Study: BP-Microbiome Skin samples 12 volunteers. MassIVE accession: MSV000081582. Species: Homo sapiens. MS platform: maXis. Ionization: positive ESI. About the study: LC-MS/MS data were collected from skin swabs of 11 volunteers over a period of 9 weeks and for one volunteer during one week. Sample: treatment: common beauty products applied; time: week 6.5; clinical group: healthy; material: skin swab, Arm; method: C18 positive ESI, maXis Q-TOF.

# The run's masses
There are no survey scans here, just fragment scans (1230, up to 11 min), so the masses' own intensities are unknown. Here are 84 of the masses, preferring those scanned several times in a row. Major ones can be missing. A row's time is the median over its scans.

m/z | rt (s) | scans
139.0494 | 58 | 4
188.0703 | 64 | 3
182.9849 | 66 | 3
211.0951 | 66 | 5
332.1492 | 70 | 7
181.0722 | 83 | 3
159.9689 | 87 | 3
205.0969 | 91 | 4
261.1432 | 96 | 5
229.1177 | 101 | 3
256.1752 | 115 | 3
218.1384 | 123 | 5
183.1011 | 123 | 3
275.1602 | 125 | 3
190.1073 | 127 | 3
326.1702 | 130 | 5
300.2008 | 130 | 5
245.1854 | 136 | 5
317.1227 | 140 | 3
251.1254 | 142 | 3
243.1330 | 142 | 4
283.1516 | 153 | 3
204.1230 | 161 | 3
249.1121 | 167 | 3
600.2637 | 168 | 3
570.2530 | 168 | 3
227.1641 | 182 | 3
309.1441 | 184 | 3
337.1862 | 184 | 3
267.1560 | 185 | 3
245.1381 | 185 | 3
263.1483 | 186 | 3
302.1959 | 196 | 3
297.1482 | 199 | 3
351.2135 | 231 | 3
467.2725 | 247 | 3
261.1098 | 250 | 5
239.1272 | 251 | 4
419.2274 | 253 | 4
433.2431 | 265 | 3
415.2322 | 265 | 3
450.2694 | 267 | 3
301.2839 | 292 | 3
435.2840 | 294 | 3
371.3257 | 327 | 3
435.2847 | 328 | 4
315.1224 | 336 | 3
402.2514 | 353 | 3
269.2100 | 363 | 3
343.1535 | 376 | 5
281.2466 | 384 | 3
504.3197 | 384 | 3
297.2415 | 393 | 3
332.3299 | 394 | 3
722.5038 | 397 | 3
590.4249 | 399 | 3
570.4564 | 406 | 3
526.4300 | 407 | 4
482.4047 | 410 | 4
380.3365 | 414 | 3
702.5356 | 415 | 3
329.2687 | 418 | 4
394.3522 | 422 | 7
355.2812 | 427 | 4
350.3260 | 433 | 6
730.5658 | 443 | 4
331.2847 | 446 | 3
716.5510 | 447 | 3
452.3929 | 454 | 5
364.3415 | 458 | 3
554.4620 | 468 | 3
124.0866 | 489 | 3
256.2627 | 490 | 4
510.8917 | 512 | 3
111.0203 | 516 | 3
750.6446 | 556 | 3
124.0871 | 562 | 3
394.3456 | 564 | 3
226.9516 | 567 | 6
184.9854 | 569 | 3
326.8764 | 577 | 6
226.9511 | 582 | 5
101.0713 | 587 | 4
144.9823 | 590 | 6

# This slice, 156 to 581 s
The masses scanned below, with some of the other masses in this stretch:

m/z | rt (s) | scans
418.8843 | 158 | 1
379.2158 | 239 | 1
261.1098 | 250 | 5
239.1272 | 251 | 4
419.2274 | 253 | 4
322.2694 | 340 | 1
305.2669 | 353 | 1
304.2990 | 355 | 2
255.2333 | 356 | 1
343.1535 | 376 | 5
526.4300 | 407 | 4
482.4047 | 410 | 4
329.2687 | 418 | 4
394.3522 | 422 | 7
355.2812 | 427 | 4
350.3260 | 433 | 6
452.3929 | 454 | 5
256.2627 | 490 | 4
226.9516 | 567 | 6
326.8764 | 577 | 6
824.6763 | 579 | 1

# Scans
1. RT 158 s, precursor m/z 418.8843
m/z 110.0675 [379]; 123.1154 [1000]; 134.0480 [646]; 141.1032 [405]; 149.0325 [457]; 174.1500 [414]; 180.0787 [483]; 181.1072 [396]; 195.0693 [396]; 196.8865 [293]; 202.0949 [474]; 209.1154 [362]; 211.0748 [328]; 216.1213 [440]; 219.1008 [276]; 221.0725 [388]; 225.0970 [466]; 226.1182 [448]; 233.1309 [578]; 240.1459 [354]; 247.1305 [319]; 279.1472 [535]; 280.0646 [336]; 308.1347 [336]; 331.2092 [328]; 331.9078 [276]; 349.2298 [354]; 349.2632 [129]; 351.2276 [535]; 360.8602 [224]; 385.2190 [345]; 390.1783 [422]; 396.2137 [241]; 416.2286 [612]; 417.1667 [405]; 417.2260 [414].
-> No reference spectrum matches. Formula: undetermined. Small ions: 174.1500 C9H20NO2+, 141.1032 C7H13N2O+.

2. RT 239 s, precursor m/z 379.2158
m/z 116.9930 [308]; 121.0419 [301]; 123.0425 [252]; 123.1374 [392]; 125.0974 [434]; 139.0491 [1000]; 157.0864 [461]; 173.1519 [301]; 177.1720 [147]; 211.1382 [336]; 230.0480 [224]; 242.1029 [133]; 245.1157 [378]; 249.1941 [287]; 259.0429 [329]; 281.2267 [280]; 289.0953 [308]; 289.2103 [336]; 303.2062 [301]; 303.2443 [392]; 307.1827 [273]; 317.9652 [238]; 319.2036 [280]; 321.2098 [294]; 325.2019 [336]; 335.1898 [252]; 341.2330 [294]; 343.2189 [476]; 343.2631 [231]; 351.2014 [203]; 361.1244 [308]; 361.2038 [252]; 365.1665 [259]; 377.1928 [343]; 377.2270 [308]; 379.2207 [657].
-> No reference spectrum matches. Formula: undetermined. Neutral losses: H2O to 361.2038. Small ions: 125.0974 C8H13O+.

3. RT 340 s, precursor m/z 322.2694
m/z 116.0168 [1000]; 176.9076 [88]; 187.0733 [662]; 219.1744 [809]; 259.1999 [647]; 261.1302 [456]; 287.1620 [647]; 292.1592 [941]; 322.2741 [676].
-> Best ion formula, uncertain: C18H37NNaO2+. Another ion of the same compound would help confirm this. Some main peaks are unassigned, so the spectrum may be mixed.

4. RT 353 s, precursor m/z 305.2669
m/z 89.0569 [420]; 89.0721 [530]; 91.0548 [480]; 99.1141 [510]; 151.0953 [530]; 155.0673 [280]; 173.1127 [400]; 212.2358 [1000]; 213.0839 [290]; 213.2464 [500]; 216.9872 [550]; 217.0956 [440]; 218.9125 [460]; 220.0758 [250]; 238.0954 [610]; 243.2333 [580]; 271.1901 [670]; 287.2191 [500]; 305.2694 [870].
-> Best ion formula, uncertain: C17H37O4+. This scan alone may not settle the call.

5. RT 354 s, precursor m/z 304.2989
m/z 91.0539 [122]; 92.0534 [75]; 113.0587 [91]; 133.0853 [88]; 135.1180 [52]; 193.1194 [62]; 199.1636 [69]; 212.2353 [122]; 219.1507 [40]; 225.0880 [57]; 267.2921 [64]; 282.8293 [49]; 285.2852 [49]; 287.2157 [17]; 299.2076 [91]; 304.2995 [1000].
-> Best ion formula, uncertain: C21H38N+.

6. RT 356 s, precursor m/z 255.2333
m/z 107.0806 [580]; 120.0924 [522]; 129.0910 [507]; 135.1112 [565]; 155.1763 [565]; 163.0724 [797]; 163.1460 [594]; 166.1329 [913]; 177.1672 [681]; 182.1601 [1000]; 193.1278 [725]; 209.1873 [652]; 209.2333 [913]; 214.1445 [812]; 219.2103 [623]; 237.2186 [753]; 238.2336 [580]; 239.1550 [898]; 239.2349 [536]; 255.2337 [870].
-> Best ion formula, uncertain: C16H31O2+. This scan alone may not settle the call. Some main peaks are unassigned, so the spectrum may be mixed.

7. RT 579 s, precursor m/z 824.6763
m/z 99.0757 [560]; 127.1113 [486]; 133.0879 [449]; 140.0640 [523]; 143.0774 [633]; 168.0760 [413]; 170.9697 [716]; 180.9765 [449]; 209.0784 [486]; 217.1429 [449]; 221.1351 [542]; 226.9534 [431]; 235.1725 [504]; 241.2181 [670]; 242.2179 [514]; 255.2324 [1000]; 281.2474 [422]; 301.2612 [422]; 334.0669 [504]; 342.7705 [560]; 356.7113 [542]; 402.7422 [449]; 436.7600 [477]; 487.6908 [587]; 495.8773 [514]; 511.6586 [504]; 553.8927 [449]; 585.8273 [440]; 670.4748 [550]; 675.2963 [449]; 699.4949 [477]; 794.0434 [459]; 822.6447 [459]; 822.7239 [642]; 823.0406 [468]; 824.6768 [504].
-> Best ion formula, uncertain: C52H90NO6+. Some main peaks are unassigned, so the spectrum may be mixed.

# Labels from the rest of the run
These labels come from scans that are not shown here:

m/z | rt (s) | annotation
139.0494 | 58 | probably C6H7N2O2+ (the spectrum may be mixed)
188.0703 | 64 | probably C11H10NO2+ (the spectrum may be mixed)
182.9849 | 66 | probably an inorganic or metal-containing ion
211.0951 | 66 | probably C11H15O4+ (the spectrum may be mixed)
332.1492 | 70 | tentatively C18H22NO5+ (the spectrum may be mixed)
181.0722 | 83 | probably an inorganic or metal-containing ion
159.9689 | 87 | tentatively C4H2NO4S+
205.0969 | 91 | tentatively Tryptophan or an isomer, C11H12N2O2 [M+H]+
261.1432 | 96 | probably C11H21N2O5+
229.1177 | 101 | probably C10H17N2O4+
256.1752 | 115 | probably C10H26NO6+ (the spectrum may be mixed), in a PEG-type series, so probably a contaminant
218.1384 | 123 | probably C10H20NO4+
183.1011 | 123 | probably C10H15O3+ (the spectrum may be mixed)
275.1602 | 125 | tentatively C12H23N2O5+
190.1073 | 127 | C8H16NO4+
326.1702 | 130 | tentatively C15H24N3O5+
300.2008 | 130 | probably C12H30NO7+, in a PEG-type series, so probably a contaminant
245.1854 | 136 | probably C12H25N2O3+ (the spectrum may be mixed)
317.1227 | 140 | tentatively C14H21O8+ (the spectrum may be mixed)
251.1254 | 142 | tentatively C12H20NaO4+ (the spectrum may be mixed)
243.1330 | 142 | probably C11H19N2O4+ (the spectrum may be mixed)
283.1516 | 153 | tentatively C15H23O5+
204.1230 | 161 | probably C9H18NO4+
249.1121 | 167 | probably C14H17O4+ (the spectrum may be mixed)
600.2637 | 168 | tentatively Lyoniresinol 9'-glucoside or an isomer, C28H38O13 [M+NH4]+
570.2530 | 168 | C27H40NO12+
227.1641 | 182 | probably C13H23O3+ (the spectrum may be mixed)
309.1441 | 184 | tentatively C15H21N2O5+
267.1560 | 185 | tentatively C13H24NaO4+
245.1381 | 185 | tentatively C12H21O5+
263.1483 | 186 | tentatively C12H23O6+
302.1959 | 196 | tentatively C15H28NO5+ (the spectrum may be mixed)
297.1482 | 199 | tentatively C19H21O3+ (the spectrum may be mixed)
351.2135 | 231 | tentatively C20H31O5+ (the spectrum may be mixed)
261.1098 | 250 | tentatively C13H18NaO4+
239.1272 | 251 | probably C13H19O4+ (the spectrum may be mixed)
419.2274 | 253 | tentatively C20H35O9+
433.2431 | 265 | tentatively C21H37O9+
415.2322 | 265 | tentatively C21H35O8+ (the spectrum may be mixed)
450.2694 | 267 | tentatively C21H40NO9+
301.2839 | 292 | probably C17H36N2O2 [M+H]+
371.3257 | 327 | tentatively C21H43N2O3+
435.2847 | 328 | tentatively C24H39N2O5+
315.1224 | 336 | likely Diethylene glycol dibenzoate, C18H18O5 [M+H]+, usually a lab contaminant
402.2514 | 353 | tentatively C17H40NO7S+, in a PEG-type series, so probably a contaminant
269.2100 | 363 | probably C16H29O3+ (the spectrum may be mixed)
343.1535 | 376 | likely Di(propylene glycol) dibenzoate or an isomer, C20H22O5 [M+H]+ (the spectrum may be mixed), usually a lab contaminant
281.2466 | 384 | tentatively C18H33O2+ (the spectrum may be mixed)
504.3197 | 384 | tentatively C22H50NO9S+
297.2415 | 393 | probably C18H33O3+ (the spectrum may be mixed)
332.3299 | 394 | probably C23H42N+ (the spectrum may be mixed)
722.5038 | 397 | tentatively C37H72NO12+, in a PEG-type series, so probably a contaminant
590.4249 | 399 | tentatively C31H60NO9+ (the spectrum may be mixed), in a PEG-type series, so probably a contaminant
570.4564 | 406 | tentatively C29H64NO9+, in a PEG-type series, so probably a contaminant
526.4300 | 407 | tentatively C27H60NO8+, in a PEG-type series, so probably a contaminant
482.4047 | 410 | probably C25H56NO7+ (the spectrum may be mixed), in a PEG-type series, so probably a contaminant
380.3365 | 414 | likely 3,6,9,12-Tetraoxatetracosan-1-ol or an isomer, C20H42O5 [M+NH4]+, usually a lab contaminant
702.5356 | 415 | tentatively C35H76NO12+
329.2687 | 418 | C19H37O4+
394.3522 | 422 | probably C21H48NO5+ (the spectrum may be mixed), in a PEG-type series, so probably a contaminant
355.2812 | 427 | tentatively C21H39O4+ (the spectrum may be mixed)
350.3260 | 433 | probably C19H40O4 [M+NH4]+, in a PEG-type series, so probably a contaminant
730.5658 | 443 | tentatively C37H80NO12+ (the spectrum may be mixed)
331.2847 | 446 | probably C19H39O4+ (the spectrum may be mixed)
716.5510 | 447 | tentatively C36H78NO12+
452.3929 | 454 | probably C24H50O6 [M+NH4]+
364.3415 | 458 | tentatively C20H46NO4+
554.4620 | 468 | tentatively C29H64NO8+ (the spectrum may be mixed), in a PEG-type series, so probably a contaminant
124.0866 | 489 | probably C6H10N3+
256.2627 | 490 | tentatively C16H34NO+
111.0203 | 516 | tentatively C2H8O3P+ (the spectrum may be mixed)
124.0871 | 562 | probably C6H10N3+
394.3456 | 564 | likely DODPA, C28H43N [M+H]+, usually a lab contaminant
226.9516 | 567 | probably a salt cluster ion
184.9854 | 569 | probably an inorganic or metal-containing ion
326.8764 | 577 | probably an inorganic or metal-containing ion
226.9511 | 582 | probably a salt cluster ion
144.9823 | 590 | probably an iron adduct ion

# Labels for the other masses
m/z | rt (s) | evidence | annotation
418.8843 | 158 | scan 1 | no label
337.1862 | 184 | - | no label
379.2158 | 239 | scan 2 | no label
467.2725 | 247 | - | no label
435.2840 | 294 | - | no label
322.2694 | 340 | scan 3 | tentatively C18H37NNaO2+ (the spectrum may be mixed)
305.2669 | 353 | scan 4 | tentatively C17H37O4+
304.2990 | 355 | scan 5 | tentatively C21H38N+
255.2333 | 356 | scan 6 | tentatively C16H31O2+ (the spectrum may be mixed)
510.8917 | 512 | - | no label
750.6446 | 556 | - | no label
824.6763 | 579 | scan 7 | tentatively C52H90NO6+ (the spectrum may be mixed)
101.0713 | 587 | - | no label